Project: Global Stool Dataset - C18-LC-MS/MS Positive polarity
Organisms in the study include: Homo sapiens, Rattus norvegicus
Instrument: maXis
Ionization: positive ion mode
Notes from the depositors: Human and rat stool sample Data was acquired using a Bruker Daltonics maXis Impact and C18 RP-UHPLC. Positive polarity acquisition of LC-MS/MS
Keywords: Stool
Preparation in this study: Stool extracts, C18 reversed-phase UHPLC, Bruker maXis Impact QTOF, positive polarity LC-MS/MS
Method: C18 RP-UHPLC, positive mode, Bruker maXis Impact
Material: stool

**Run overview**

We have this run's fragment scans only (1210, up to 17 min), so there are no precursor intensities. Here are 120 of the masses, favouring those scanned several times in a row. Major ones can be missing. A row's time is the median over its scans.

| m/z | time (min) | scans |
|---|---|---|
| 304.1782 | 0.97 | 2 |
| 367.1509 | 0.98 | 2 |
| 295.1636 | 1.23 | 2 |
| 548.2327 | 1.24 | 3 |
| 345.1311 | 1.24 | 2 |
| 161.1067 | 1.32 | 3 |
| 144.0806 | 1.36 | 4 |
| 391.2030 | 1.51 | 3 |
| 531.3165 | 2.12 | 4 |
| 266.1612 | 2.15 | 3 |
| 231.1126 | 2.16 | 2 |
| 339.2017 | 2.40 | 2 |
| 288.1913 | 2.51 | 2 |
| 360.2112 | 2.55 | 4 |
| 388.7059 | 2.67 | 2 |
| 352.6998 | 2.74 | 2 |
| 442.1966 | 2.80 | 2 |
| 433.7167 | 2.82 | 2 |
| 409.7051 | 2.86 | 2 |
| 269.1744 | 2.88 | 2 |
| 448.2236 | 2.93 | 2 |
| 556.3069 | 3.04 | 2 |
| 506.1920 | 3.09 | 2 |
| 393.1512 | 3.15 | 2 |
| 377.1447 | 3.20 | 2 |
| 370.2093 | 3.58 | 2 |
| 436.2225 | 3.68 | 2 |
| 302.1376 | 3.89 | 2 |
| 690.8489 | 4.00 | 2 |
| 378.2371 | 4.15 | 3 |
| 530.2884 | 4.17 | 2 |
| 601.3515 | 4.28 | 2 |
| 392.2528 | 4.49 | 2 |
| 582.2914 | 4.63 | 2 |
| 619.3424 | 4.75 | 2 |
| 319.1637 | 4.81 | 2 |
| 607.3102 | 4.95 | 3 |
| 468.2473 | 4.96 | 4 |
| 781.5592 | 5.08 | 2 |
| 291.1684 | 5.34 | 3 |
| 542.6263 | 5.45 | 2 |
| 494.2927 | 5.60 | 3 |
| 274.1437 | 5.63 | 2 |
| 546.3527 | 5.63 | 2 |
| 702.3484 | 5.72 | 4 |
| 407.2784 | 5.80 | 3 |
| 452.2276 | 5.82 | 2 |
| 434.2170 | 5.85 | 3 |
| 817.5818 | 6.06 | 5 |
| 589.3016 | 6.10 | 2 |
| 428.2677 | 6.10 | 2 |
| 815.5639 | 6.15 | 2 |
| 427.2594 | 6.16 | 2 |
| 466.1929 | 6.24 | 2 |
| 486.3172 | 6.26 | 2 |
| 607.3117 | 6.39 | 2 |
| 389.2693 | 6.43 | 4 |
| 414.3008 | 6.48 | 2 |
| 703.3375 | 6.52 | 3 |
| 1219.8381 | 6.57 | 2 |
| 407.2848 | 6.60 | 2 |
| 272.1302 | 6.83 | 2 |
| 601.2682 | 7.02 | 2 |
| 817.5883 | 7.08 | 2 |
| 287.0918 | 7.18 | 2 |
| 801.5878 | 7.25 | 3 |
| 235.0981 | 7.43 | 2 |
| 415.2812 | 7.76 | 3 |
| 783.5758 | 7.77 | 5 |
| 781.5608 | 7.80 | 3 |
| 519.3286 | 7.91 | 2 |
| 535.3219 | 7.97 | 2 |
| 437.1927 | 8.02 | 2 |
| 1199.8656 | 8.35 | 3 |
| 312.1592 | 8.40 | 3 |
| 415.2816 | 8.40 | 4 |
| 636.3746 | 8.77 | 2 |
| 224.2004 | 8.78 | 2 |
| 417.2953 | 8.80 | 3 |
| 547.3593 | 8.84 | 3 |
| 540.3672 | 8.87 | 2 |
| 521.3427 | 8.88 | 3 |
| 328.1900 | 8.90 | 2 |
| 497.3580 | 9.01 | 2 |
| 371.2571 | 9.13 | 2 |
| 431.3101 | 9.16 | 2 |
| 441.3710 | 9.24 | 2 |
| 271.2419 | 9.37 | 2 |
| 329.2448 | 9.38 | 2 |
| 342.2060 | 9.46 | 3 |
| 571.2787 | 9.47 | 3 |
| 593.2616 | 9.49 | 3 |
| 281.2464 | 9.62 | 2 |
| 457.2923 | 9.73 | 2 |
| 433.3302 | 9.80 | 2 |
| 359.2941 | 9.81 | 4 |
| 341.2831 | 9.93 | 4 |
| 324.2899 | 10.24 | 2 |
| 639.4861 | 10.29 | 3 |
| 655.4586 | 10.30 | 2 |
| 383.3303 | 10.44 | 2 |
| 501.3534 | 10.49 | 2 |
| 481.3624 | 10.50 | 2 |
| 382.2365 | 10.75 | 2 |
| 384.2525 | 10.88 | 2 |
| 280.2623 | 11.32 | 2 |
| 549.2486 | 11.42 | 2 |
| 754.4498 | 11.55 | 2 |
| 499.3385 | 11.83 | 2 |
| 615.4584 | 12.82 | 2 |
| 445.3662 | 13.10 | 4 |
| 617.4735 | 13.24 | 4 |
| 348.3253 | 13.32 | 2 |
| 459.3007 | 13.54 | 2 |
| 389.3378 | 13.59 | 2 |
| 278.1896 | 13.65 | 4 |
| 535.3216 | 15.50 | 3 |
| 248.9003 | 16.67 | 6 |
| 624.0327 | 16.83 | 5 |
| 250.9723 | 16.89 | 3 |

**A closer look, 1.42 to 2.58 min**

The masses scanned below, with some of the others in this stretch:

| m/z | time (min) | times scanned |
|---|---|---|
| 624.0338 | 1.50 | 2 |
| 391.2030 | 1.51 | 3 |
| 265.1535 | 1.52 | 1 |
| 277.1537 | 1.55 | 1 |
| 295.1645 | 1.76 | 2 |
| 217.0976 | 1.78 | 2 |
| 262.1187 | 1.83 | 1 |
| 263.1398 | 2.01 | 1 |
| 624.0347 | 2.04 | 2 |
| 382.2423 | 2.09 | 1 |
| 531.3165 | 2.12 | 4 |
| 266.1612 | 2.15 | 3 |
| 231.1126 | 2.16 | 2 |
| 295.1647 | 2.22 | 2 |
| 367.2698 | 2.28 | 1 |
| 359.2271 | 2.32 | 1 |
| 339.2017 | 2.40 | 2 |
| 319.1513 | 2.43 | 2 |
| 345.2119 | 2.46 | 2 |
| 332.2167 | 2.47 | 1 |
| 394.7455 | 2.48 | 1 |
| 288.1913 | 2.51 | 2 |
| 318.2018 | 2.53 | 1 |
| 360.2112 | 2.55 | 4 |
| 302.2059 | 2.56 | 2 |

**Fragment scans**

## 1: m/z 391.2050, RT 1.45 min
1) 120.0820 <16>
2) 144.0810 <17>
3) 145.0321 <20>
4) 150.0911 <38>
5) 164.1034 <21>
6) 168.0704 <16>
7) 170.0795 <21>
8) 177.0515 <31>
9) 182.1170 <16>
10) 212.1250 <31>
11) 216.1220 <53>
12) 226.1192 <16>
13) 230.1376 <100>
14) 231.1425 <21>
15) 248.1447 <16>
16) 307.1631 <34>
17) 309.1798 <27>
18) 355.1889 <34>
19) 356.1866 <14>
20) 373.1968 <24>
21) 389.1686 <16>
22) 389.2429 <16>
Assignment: C17H31N2O8+; most likely C17H30N2O8 as [M+H]+. No structure assigned. This scan alone may not settle the call. Estimated probability 0.75.
Assigned peaks: 120.0820 = C8H10N+ | 144.0810 = C10H10N+ | 150.0911 = C9H12NO+ | 170.0795 = C8H12NO3+ | 177.0515 = C5H9N2O5+ | 182.1170 = C10H16NO2+ | 216.1220 = C10H18NO4+ loss of C7H13NO4 | 230.1376 = C11H20NO4+ loss of C6H11NO4 | 307.1631 = C16H23N2O4+ | 309.1798 = C16H25N2O4+ | 355.1889 = C17H27N2O6+ loss of 2 H2O | 373.1968 = C17H29N2O7+ loss of H2O
Candidates for C17H30N2O8 [M+H]+, with the chance of each: CC(C)CC(NCC(=O)C(O)C(O)C(O)CO)C(=O)N1CCCC1C(=O)O (in silico): 0.13 | not listed: 0.87

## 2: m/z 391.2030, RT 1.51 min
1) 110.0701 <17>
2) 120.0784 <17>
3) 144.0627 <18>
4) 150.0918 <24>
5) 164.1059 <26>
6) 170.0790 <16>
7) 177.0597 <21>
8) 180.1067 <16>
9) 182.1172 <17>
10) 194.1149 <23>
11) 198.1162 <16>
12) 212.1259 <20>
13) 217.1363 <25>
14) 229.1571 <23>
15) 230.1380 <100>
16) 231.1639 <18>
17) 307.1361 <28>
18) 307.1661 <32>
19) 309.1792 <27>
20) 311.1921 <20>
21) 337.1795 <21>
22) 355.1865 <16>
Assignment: C17H31N2O8+; most likely C17H30N2O8 as [M+H]+. No structure assigned. This scan alone may not settle the call. Estimated probability 0.75.
Assigned peaks: 150.0918 = C9H12NO+ | 164.1059 = C10H14NO+ | 170.0790 = C8H12NO3+ | 182.1172 = C10H16NO2+ | 212.1259 = C11H18NO3+ loss of C6H13NO5 | 229.1571 = C16H21O+ | 230.1380 = C11H20NO4+ loss of C6H11NO4 | 307.1361 = C13H23O8+ loss of C4H8N2 | 307.1661 = C16H23N2O4+ | 309.1792 = C16H25N2O4+ | 355.1865 = C17H27N2O6+ loss of 2 H2O
Candidates for C17H30N2O8 [M+H]+, with the chance of each: CC(C)CC(NCC(=O)C(O)C(O)C(O)CO)C(=O)N1CCCC1C(=O)O (in silico): 0.13 | not listed: 0.87

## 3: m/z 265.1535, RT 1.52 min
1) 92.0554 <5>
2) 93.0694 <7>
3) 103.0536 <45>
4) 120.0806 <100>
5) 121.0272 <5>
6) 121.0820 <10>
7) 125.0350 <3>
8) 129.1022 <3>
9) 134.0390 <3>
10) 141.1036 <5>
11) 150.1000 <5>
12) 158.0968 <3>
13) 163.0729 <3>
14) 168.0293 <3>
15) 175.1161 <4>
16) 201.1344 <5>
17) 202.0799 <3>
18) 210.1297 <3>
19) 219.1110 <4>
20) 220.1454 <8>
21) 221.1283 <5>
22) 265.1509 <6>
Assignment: C14H21N2O3+; most likely C14H20N2O3 as [M+H]+. No structure assigned. Estimated probability 0.97. Likely class: Carboxylic acids and derivatives.
Assigned peaks: 93.0694 = C7H9+ loss of C7H12N2O3 | 103.0536 = C8H7+ loss of C6H14N2O3 | 120.0806 = C8H10N+ loss of C6H11NO3 | 121.0272 = C7H5O2+ loss of C7H16N2O | 141.1036 = C7H13N2O+ loss of C7H8O2 | 221.1283 = C12H17N2O2+ loss of C2H4O | 265.1509 = C14H21N2O3+ (precursor)

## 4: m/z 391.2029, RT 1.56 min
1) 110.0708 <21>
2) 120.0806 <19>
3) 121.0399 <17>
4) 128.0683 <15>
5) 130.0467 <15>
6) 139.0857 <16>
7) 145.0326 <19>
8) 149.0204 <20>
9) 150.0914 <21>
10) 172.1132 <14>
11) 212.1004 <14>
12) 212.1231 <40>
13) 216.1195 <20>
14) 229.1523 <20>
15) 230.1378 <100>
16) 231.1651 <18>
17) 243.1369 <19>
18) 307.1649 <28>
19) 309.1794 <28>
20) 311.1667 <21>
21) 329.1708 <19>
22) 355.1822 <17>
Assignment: C17H31N2O8+; most likely C17H30N2O8 as [M+H]+. No structure assigned. This scan alone may not settle the call. Estimated probability 0.70.
Assigned peaks: 120.0806 = C8H10N+ | 121.0399 = C6H5N2O+ | 139.0857 = C7H11N2O+ | 149.0204 = C3H5N2O5+ | 150.0914 = C9H12NO+ | 172.1132 = C12H14N+ | 229.1523 = C11H21N2O3+ loss of C6H10O5 | 230.1378 = C11H20NO4+ loss of C6H11NO4 | 243.1369 = C16H19O2+ | 307.1649 = C16H23N2O4+ | 309.1794 = C16H25N2O4+ | 311.1667 = C13H27O8+ loss of C4H4N2 | 329.1708 = C15H25N2O6+ loss of C2H6O2 | 355.1822 = C17H27N2O6+ loss of 2 H2O
Candidates for C17H30N2O8 [M+H]+, with the chance of each: CC(C)CC(NCC(=O)C(O)C(O)C(O)CO)C(=O)N1CCCC1C(=O)O (in silico): 0.13 | not listed: 0.87

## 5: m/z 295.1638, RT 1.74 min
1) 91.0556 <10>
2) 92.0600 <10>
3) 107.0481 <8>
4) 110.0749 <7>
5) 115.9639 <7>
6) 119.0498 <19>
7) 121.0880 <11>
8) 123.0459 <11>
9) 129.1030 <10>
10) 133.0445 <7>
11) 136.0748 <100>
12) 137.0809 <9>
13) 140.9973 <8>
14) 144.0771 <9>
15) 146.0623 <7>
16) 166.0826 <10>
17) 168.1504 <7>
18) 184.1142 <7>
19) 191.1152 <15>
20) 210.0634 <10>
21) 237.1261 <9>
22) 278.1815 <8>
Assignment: Tentatively H-Tyr-Leu-OH, CC(C)CC(NC(=O)C(N)Cc1ccc(O)cc1)C(=O)O or a related isomer (C15H22N2O4, [M+H]+). Estimated probability 0.61. Likely class: Carboxylic acids and derivatives.
Assigned peaks: 91.0556 = C7H7+ | 107.0481 = C7H7O+ loss of C8H16N2O3 | 119.0498 = C8H7O+ loss of C7H16N2O3 | 129.1030 = C6H13N2O+ loss of C9H10O3 | 136.0748 = C8H10NO+ loss of C7H13NO3

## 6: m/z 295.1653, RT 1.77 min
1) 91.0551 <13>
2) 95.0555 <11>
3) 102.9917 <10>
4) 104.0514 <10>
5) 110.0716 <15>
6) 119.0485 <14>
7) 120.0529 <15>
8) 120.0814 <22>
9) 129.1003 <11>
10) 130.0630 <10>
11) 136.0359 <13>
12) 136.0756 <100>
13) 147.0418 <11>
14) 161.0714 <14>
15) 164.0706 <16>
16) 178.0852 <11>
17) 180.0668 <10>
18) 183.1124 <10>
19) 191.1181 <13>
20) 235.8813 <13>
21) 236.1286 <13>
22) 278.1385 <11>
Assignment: Best ion formula, uncertain: C15H23N2O4+. Estimated probability 0.83.
Assigned peaks: 91.0551 = C7H7+ | 119.0485 = C8H7O+ loss of C7H16N2O3 | 120.0814 = C8H10N+ loss of C7H13NO4 | 129.1003 = C6H13N2O+ loss of C9H10O3 | 130.0630 = C9H8N+ loss of C6H15NO4 | 136.0756 = C8H10NO+ loss of C7H13NO3 | 161.0714 = C9H9N2O+ loss of C6H14O3 | 164.0706 = C9H10NO2+ loss of C6H13NO2 | 178.0852 = C10H12NO2+ loss of C5H11NO2 | 183.1124 = C9H15N2O2+ loss of C6H8O2 | 191.1181 = C11H15N2O+ loss of C4H8O3 | 236.1286 = C13H18NO3+ loss of C2H5NO | 278.1385 = C15H20NO4+ loss of NH3

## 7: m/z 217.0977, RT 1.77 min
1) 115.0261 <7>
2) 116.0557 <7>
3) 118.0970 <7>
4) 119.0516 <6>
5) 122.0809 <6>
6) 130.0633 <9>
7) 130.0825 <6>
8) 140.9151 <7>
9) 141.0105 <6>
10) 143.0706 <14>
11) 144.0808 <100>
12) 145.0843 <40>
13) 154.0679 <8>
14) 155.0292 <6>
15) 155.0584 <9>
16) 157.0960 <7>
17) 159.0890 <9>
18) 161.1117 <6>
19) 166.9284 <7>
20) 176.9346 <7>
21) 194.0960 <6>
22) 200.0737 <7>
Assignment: Best ion formula, uncertain: C12H13N2O2+. Estimated probability 0.66. Likely class: Indoles and derivatives.
Assigned peaks: 130.0633 = C9H8N+ loss of C3H5NO2 | 144.0808 = C10H10N+ loss of C2H3NO2 | 155.0584 = C10H7N2+ loss of C2H6O2

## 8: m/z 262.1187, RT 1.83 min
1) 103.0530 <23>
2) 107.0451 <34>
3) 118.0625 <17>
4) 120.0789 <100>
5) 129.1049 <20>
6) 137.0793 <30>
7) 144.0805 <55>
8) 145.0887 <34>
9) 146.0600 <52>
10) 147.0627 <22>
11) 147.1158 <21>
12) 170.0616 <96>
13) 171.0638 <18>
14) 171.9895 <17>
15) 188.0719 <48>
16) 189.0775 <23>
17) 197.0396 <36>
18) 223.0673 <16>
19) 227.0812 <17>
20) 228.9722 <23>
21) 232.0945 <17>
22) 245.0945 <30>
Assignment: Tentatively Glycyl-tryptophan, NCC(=O)NC(Cc1c[nH]c2ccccc12)C(=O)O or a related isomer (C13H15N3O3, [M+H]+). This scan alone may not settle the call. Estimated probability 0.57.
Assigned peaks: 103.0530 = C8H7+ loss of C5H9N3O3 | 107.0451 = C2H7N2O3+ loss of C11H9N | 120.0789 = C8H10N+ loss of C5H6N2O3 | 144.0805 = C10H10N+ loss of C3H6N2O3 | 146.0600 = C9H8NO+ loss of C4H8N2O2 | 147.1158 = C11H15+ loss of C2HN3O3 | 188.0719 = C11H10NO2+ loss of C2H6N2O | 227.0812 = C13H11N2O2+ loss of H2O + NH3

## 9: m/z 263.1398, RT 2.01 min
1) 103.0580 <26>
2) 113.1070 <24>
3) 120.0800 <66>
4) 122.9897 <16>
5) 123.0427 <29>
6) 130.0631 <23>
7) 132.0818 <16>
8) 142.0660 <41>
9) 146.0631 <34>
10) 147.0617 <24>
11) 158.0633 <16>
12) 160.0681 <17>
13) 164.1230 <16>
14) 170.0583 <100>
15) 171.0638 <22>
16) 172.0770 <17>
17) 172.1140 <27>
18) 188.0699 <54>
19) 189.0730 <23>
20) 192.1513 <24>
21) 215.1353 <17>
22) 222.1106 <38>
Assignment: Best ion formula, uncertain: C14H19N2O3+. Estimated probability 0.55.
Assigned peaks: 113.1070 = C6H13N2+ loss of C8H6O3 | 120.0800 = C8H10N+ loss of C6H9NO3 | 123.0427 = C7H7O2+ loss of C7H12N2O | 130.0631 = C9H8N+ loss of C5H11NO3 | 132.0818 = C9H10N+ loss of C5H9NO3 | 142.0660 = C10H8N+ loss of C4H11NO3 | 170.0583 = C11H8NO+ | 172.0770 = C11H10NO+ loss of C3H9NO2 | 188.0699 = C11H10NO2+ loss of C3H9NO | 222.1106 = C12H16NO3+ loss of C2H3N

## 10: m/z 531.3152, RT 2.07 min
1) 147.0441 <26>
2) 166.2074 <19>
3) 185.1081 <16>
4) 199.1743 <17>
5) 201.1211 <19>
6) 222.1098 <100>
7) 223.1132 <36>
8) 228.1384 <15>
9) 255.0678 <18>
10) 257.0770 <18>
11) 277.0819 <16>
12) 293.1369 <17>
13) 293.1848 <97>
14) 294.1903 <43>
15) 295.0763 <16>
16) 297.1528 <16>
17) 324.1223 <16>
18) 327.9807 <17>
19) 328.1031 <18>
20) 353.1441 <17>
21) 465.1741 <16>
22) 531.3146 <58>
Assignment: Likely Kukoamine A, O=C(CCc1ccc(O)c(O)c1)NCCCNCCCCNCCCNC(=O)CCc1ccc(O)c(O)c1 or a close isomer (C28H42N4O6, [M+H]+). This scan alone may not settle the call. Estimated probability 0.81.
Assigned peaks: 147.0441 = C9H7O2+ | 185.1081 = C12H13N2+ | 201.1211 = C9H17N2O3+ | 228.1384 = C15H18NO+ | 257.0770 = C10H13N2O6+ | 277.0819 = C13H13N2O5+ | 293.1369 = C16H21O5+ | 293.1848 = C16H25N2O3+ | 297.1528 = C13H21N4O4+ | 353.1441 = C15H21N4O6+ loss of C13H22 | 531.3146 = C28H43N4O6+ (precursor)
Candidates for C28H42N4O6 [M+H]+, with the chance of each: Kukoamine A, O=C(CCc1ccc(O)c(O)c1)NCCCNCCCCNCCCNC(=O)CCc1ccc(O)c(O)c1: 0.39 | Kukoamine B, NCCCN(CCCCNCCCNC(=O)CCc1ccc(O)c(O)c1)C(=O)CCc1ccc(O)c(O)c1: 0.26 | COc1ccc(OC)c(C(=O)NCCCNCCCCNCCCNC(=O)c2cc(OC)ccc2OC)c1: 0.05 | Kukoamine C, NCCCN(CCCCN(CCCN)C(=O)CCc1ccc(O)c(O)c1)C(=O)CCc1ccc(O)c(O)c1: 0.05 | not listed: 0.25

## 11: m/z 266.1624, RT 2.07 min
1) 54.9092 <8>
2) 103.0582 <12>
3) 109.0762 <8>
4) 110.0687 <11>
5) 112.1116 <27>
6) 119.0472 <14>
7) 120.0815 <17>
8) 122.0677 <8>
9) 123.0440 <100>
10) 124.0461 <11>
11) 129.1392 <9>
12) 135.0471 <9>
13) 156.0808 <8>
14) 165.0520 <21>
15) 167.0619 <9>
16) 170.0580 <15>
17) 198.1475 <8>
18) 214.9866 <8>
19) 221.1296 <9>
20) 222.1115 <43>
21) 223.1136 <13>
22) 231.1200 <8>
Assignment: Small ions: 156.0808 C11H10N+, 129.1392 C7H17N2+, 112.1116 C7H14N+, 109.0762 C6H9N2+.

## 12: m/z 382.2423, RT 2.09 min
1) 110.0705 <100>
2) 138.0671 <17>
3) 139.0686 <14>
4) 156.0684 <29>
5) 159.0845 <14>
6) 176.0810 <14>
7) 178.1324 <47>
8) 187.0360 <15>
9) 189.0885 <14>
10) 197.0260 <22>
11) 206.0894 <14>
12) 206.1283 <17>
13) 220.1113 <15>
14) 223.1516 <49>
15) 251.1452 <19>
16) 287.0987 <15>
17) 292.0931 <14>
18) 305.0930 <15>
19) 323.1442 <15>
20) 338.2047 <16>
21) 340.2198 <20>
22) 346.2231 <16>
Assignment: Best ion formula, uncertain: C18H32N5O4+. This scan alone may not settle the call. Estimated probability 0.71.
Assigned peaks: 110.0705 = C5H8N3+ | 176.0810 = C9H10N3O+ | 178.1324 = C10H16N3+ | 206.0894 = C5H12N5O4+ loss of C13H20 | 206.1283 = C11H16N3O+ loss of C7H16N2O3 | 220.1113 = C16H14N+ | 338.2047 = C17H28N3O4+ loss of CH4N2 | 340.2198 = C17H30N3O4+ loss of CH2N2 | 346.2231 = C18H28N5O2+ loss of 2 H2O
Candidates for C18H31N5O4 [M+H]+, with the chance of each: CC(C)CC(NC(=O)C(CC(C)C)NC(=O)C(N)Cc1cnc[nH]1)C(=O)O: 0.10 | CCC(C)C(NC(=O)C(CC(C)C)NC(=O)C(N)Cc1cnc[nH]1)C(=O)O: 0.05 | CCC(C)C(NC(=O)C(NC(=O)C(N)Cc1cnc[nH]1)C(C)CC)C(=O)O: 0.05 | CCC(C)C(NC(=O)C(N)Cc1cnc[nH]1)C(=O)NC(CC(C)C)C(=O)O: 0.04 | not listed: 0.76

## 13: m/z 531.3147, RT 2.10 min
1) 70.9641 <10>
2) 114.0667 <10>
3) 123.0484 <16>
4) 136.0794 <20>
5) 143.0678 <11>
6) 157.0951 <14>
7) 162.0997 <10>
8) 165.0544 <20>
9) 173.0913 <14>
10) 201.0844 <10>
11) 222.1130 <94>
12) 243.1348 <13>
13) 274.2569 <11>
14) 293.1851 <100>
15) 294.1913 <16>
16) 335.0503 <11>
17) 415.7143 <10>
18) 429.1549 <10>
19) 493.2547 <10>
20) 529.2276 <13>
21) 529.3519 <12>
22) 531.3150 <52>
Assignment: [M+H]+ of C28H42N4O6; best candidate, uncertain: Kukoamine A, O=C(CCc1ccc(O)c(O)c1)NCCCNCCCCNCCCNC(=O)CCc1ccc(O)c(O)c1. Estimated probability 0.58.
Assigned peaks: 114.0667 = C4H8N3O+ | 157.0951 = C7H13N2O2+ | 165.0544 = C9H9O3+ | 173.0913 = C7H13N2O3+ | 222.1130 = C12H16NO3+ | 293.1851 = C16H25N2O3+ | 531.3150 = C28H43N4O6+ (precursor)
Candidates for C28H42N4O6 [M+H]+, with the chance of each: Kukoamine A, O=C(CCc1ccc(O)c(O)c1)NCCCNCCCCNCCCNC(=O)CCc1ccc(O)c(O)c1: 0.58 | Kukoamine B, NCCCN(CCCCNCCCNC(=O)CCc1ccc(O)c(O)c1)C(=O)CCc1ccc(O)c(O)c1: 0.04 | not listed: 0.38

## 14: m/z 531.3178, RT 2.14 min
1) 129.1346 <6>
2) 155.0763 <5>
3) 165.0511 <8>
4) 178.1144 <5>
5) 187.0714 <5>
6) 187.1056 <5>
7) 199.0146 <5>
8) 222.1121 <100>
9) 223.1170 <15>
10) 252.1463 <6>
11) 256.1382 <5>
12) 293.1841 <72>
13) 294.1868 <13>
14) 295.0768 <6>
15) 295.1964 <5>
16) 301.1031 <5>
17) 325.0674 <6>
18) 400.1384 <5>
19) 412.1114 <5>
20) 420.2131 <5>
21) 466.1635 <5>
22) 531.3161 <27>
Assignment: [M+H]+ of C28H42N4O6: Kukoamine A, O=C(CCc1ccc(O)c(O)c1)NCCCNCCCCNCCCNC(=O)CCc1ccc(O)c(O)c1, or an isomer much like it. Estimated probability 0.93. Likely class: Phenols.
Assigned peaks: 165.0511 = C4H9N2O5+ | 187.0714 = C7H11N2O4+ | 187.1056 = C8H15N2O3+ | 222.1121 = C12H16NO3+ | 295.1964 = C11H27N4O5+ | 301.1031 = C17H17O5+ | 531.3161 = C28H43N4O6+ (precursor)
Candidates for C28H42N4O6 [M+H]+, with the chance of each: Kukoamine A, O=C(CCc1ccc(O)c(O)c1)NCCCNCCCCNCCCNC(=O)CCc1ccc(O)c(O)c1: 0.48 | Kukoamine B, NCCCN(CCCCNCCCNC(=O)CCc1ccc(O)c(O)c1)C(=O)CCc1ccc(O)c(O)c1: 0.38 | Kukoamine C, NCCCN(CCCCN(CCCN)C(=O)CCc1ccc(O)c(O)c1)C(=O)CCc1ccc(O)c(O)c1: 0.05 | NCCCNCCCCNCCCN(C(=O)CCc1ccc(O)c(O)c1)C(=O)CCc1ccc(O)c(O)c1: 0.03 | not listed: 0.06

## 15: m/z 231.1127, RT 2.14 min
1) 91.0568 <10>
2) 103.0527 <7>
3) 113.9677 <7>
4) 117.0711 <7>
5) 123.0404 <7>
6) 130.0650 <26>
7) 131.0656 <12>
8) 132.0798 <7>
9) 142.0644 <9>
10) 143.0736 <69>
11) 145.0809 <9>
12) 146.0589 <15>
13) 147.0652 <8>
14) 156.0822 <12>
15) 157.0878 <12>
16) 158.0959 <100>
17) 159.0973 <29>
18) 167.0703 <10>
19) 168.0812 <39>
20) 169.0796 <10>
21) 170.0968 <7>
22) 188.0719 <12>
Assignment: C13H15N2O2+; most likely C13H14N2O2 as [M+H]+. No structure assigned. Estimated probability 0.80.
Assigned peaks: 103.0527 = C8H7+ loss of C5H8N2O2 | 117.0711 = C9H9+ loss of C4H6N2O2 | 130.0650 = C9H8N+ loss of C4H7NO2 | 132.0798 = C9H10N+ loss of C4H5NO2 | 142.0644 = C10H8N+ loss of C3H7NO2 | 146.0589 = C9H8NO+ loss of C4H7NO | 158.0959 = C11H12N+ loss of C2H3NO2 | 168.0812 = C12H10N+ loss of CH5NO2 | 170.0968 = C12H12N+ loss of CH3NO2 | 188.0719 = C11H10NO2+ loss of C2H5N
Candidates for C13H14N2O2 [M+H]+, with the chance of each: Tetrahydroharman-3-carboxylic acid, CC1NC(C(=O)O)Cc2c1[nH]c1ccccc21: 0.37 | not listed: 0.63

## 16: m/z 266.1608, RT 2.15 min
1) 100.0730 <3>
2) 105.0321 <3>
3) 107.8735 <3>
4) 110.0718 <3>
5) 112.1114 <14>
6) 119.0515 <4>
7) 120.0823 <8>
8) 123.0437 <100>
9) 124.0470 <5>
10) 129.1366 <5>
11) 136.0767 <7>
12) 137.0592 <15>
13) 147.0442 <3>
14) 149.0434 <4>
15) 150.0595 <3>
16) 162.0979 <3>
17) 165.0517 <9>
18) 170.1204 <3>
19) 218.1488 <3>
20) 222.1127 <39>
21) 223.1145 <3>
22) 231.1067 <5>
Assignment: Small ions: 112.1114 C7H14N+.

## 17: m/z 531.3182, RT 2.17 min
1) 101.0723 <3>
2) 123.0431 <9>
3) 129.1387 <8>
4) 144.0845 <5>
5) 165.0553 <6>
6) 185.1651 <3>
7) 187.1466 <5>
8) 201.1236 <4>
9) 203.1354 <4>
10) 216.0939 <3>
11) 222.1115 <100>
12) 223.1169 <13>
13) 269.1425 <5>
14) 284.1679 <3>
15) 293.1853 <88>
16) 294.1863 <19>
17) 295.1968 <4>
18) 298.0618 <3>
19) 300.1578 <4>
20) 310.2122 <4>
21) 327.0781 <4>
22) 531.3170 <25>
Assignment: Likely Kukoamine A, O=C(CCc1ccc(O)c(O)c1)NCCCNCCCCNCCCNC(=O)CCc1ccc(O)c(O)c1 or a close isomer (C28H42N4O6, [M+H]+). This scan alone may not settle the call. Estimated probability 0.84.
Assigned peaks: 123.0431 = C7H7O2+ | 129.1387 = C7H17N2+ | 165.0553 = C9H9O3+ | 187.1466 = C14H19+ | 222.1115 = C12H16NO3+ | 269.1425 = C8H21N4O6+ | 293.1853 = C16H25N2O3+ | 295.1968 = C11H27N4O5+ | 531.3170 = C28H43N4O6+ (precursor)
Candidates for C28H42N4O6 [M+H]+, with the chance of each: Kukoamine A, O=C(CCc1ccc(O)c(O)c1)NCCCNCCCCNCCCNC(=O)CCc1ccc(O)c(O)c1: 0.43 | Kukoamine B, NCCCN(CCCCNCCCNC(=O)CCc1ccc(O)c(O)c1)C(=O)CCc1ccc(O)c(O)c1: 0.29 | COc1ccc(OC)c(C(=O)NCCCNCCCCNCCCNC(=O)c2cc(OC)ccc2OC)c1: 0.06 | Kukoamine C, NCCCN(CCCCN(CCCN)C(=O)CCc1ccc(O)c(O)c1)C(=O)CCc1ccc(O)c(O)c1: 0.05 | not listed: 0.17

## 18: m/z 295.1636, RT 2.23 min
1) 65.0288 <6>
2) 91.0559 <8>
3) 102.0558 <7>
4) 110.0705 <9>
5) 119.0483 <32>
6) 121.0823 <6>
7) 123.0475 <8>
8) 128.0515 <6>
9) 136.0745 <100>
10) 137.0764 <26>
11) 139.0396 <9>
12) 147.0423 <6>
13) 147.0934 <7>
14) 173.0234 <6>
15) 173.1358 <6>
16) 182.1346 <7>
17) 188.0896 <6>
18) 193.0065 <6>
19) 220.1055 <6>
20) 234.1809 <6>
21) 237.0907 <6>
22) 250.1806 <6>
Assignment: C15H23N2O4+; most likely C15H22N2O4 as [M+H]+. No structure assigned. Estimated probability 0.85. Likely class: Carboxylic acids and derivatives.
Assigned peaks: 102.0558 = C4H8NO2+ loss of C11H15NO2 | 119.0483 = C8H7O+ loss of C7H16N2O3 | 136.0745 = C8H10NO+ loss of C7H13NO3 | 139.0396 = C7H7O3+ loss of C8H16N2O | 147.0423 = C9H7O2+ loss of C6H16N2O2 | 188.0896 = C8H14NO4+ loss of C7H9N

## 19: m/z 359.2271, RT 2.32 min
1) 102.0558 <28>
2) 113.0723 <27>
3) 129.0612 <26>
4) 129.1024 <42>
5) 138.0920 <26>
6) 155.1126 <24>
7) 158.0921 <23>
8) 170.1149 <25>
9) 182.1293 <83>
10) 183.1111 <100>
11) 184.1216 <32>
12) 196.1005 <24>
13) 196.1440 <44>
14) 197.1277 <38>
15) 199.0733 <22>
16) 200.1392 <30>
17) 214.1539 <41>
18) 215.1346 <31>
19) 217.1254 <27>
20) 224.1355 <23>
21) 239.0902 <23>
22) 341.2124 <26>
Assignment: Best ion formula, uncertain: C16H31N4O5+. The call may need more than this one scan. Estimated probability 0.59.
Assigned peaks: 102.0558 = C4H8NO2+ | 113.0723 = C5H9N2O+ | 129.1024 = C6H13N2O+ | 138.0920 = C8H12NO+ | 158.0921 = C6H12N3O2+ | 182.1293 = C9H16N3O+ loss of C7H15NO4 | 183.1111 = C9H15N2O2+ loss of C7H16N2O3 | 196.1440 = C10H18N3O+ loss of C6H13NO4 | 197.1277 = C10H17N2O2+ loss of C6H14N2O3 | 200.1392 = C9H18N3O2+ loss of C7H13NO3 | 214.1539 = C10H20N3O2+ loss of C6H11NO3

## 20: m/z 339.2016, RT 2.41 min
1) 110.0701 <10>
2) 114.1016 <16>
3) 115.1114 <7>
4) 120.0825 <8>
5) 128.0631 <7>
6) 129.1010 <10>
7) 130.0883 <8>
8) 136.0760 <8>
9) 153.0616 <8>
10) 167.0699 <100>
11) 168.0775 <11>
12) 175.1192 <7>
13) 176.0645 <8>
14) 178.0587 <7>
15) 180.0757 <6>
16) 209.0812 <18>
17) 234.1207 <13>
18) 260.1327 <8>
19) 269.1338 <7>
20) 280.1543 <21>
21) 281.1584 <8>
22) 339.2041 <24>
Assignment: Best ion formula, uncertain: C16H27N4O4+. The call may need more than this one scan. Estimated probability 0.58.
Assigned peaks: 110.0701 = C5H8N3+ | 114.1016 = C5H12N3+ | 115.1114 = C7H15O+ | 129.1010 = C6H13N2O+ | 136.0760 = C8H10NO+ | 167.0699 = C9H11O3+ loss of C7H16N4O | 175.1192 = C6H15N4O2+ loss of C10H12O2 | 176.0645 = C5H10N3O4+ loss of C11H17N | 178.0587 = C8H8N3O2+ loss of C8H19NO2 | 180.0757 = C8H10N3O2+ loss of C8H17NO2 | 209.0812 = C11H13O4+ loss of C5H14N4 | 234.1207 = C12H16N3O2+ loss of C4H11NO2 | 280.1543 = C15H22NO4+ loss of CH5N3 | 339.2041 = C16H27N4O4+ (precursor)

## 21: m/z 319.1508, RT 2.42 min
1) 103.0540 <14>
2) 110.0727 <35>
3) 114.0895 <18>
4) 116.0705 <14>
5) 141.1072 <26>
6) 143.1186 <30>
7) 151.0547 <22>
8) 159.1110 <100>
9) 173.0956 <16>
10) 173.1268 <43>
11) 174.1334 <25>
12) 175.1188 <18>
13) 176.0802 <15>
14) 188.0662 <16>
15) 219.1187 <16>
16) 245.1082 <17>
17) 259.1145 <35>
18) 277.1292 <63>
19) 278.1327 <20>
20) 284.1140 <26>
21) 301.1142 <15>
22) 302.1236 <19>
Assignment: Best ion formula, uncertain: C14H19N6O3+. This scan alone may not settle the call. Estimated probability 0.72.
Assigned peaks: 103.0540 = C8H7+ | 116.0705 = C5H10NO2+ | 143.1186 = C7H15N2O+ loss of C7H4N4O2 | 175.1188 = C6H15N4O2+ loss of C8H4N2O | 176.0802 = C9H10N3O+ loss of C5H9N3O2 | 219.1187 = C6H15N6O3+ loss of C8H4 | 277.1292 = C13H17N4O3+ loss of CH2N2 | 284.1140 = C14H14N5O2+ loss of H2O + NH3 | 302.1236 = C14H16N5O3+ loss of NH3

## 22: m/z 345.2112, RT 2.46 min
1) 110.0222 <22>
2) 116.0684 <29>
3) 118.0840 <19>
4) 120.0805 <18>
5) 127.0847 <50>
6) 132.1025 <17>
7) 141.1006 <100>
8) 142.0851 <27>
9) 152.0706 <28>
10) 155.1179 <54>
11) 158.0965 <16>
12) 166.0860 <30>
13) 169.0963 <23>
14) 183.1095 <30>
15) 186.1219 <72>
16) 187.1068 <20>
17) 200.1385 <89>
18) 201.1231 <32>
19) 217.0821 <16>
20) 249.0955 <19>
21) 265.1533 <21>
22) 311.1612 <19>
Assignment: C15H29N4O5+; most likely C15H28N4O5 as [M+H]+. No structure assigned. This scan alone may not settle the call. Estimated probability 0.92.
Assigned peaks: 110.0222 = C5H4NO2+ | 120.0805 = C8H10N+ | 127.0847 = C6H11N2O+ | 132.1025 = C6H14NO2+ | 141.1006 = C7H13N2O+ | 142.0851 = C7H12NO2+ | 152.0706 = C8H10NO2+ loss of C7H19N3O3 | 155.1179 = C8H15N2O+ loss of C7H14N2O4 | 158.0965 = C11H12N+ | 166.0860 = C9H12NO2+ loss of C6H17N3O3 | 169.0963 = C8H13N2O2+ loss of C7H16N2O3 | 183.1095 = C4H15N4O4+ loss of C11H14O | 186.1219 = C8H16N3O2+ loss of C7H13NO3 | 187.1068 = C8H15N2O3+ loss of C7H14N2O2 | 200.1385 = C9H18N3O2+ loss of C6H11NO3 | 201.1231 = C9H17N2O3+ loss of C6H12N2O2 | 217.0821 = C8H13N2O5+ loss of C7H16N2 | 265.1533 = C14H21N2O3+
Candidates for C15H28N4O5 [M+H]+, with the chance of each: Asn-Val-Leu, CC(C)CC(NC(=O)C(NC(=O)C(N)CC(N)=O)C(C)C)C(=O)O: 0.17 | Asn-Val-Ile, CCC(C)C(NC(=O)C(NC(=O)C(N)CC(N)=O)C(C)C)C(=O)O: 0.05 | not listed: 0.78

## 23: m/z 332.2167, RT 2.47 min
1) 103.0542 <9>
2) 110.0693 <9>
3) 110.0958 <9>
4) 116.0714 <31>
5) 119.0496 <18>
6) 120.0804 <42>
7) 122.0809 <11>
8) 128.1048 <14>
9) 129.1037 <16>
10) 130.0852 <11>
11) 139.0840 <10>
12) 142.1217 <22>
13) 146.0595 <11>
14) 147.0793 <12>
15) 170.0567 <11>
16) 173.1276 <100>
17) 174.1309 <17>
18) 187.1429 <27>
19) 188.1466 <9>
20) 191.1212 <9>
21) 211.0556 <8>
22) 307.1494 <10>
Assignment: C15H30N3O5+; most likely C15H29N3O5 as [M+H]+. No structure assigned. This scan alone may not settle the call. Estimated probability 0.88.
Assigned peaks: 103.0542 = C8H7+ | 110.0693 = C5H8N3+ | 110.0958 = C7H12N+ | 116.0714 = C5H10NO2+ | 119.0496 = C8H7O+ | 120.0804 = C8H10N+ | 122.0809 = C4H12NO3+ | 130.0852 = C6H12NO2+ | 142.1217 = C8H16NO+ loss of C7H14N2O4 | 146.0595 = C9H8NO+ | 147.0793 = C10H11O+ | 173.1276 = C8H17N2O2+ loss of C7H13NO3 | 187.1429 = C9H19N2O2+ loss of C6H11NO3
Candidates for C15H29N3O5 [M+H]+, with the chance of each: Thr-Val-Ile, CCC(C)C(NC(=O)C(NC(=O)C(N)C(C)O)C(C)C)C(=O)O: 0.15 | Thr-Val-Leu, CC(C)CC(NC(=O)C(NC(=O)C(N)C(C)O)C(C)C)C(=O)O: 0.14 | not listed: 0.71

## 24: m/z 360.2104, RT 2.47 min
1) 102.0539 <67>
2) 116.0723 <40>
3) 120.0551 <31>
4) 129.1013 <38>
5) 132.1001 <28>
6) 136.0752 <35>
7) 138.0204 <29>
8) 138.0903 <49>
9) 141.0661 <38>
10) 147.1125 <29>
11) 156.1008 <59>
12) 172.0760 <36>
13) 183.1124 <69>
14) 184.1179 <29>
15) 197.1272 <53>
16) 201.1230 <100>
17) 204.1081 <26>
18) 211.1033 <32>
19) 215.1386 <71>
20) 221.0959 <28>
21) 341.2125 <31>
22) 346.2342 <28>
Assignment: Best ion formula, uncertain: C16H30N3O6+. This scan alone may not settle the call. Estimated probability 0.73.
Assigned peaks: 102.0539 = C4H8NO2+ | 120.0551 = C6H6N3+ | 129.1013 = C6H13N2O+ | 132.1001 = C6H14NO2+ | 136.0752 = C8H10NO+ | 138.0903 = C8H12NO+ | 141.0661 = C6H9N2O2+ | 147.1125 = C6H15N2O2+ | 156.1008 = C8H14NO2+ | 172.0760 = C11H10NO+ | 183.1124 = C9H15N2O2+ loss of C7H15NO4 | 197.1272 = C10H17N2O2+ loss of C6H13NO4 | 201.1230 = C9H17N2O3+ loss of C7H13NO3 | 215.1386 = C10H19N2O3+ loss of C6H11NO3
Candidates for C16H29N3O6 [M+H]+, with the chance of each: Leu-Glu-Val, CC(C)CC(N)C(=O)NC(CCC(=O)O)C(=O)NC(C(=O)O)C(C)C: 0.09 | Val-Glu-Ile, CCC(C)C(NC(=O)C(CCC(=O)O)NC(=O)C(N)C(C)C)C(=O)O: 0.05 | Glu-Val-Leu, CC(C)CC(NC(=O)C(NC(=O)C(N)CCC(=O)O)C(C)C)C(=O)O: 0.05 | Ile-Glu-Val, CCC(C)C(N)C(=O)NC(CCC(=O)O)C(=O)NC(C(=O)O)C(C)C: 0.04 | not listed: 0.77

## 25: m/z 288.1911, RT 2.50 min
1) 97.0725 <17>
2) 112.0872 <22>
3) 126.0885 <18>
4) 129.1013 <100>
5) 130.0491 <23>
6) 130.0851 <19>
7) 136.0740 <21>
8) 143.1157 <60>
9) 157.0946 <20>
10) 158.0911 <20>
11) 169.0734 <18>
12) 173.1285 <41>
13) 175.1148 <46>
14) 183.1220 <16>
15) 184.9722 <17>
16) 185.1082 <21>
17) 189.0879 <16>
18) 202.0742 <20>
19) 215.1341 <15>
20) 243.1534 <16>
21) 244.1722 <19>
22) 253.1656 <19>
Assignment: C13H26N3O4+; most likely C13H25N3O4 as [M+H]+. No structure assigned. This scan alone may not settle the call. Estimated probability 0.74.
Assigned peaks: 112.0872 = C5H10N3+ loss of C8H16O4 | 129.1013 = C6H13N2O+ loss of C7H13NO3 | 130.0491 = C5H8NO3+ loss of C8H18N2O | 130.0851 = C6H12NO2+ loss of C7H14N2O2 | 136.0740 = C8H10NO+ | 143.1157 = C7H15N2O+ loss of C6H11NO3 | 158.0911 = C6H12N3O2+ loss of C7H14O2 | 173.1285 = C8H17N2O2+ loss of C5H9NO2 | 185.1082 = C12H13N2+ | 189.0879 = C7H13N2O4+ loss of C6H13N

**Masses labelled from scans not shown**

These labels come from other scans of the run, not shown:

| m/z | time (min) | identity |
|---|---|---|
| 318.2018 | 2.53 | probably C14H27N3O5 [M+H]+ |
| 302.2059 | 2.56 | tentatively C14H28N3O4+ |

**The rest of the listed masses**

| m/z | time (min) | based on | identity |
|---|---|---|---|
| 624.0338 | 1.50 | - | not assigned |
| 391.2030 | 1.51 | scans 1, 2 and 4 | probably C17H30N2O8 [M+H]+ |
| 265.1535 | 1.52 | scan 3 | probably C14H20N2O3 [M+H]+ |
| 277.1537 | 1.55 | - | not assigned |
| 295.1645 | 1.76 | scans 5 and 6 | tentatively H-Tyr-Leu-OH or an isomer, C15H22N2O4 [M+H]+ |
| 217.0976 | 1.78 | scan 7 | tentatively C12H13N2O2+ |
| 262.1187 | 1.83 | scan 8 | tentatively Glycyl-tryptophan or an isomer, C13H15N3O3 [M+H]+ |
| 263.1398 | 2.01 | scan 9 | tentatively C14H19N2O3+ |
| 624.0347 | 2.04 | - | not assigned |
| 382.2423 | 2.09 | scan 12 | tentatively C18H32N5O4+ |
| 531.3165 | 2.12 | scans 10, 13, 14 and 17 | likely Kukoamine A or an isomer, C28H42N4O6 [M+H]+ |
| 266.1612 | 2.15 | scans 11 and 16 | not assigned |
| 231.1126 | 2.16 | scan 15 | probably C13H14N2O2 [M+H]+ |
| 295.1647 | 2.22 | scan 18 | probably C15H22N2O4 [M+H]+ |
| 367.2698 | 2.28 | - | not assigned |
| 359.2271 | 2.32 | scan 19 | tentatively C16H31N4O5+ |
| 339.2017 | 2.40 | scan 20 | tentatively C16H27N4O4+ |
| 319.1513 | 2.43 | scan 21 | tentatively C14H19N6O3+ |
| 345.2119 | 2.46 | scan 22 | probably C15H28N4O5 [M+H]+ |
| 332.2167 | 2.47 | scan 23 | probably C15H29N3O5 [M+H]+ |
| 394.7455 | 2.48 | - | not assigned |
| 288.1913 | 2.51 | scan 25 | probably C13H25N3O4 [M+H]+ |
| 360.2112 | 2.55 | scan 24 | tentatively C16H30N3O6+ |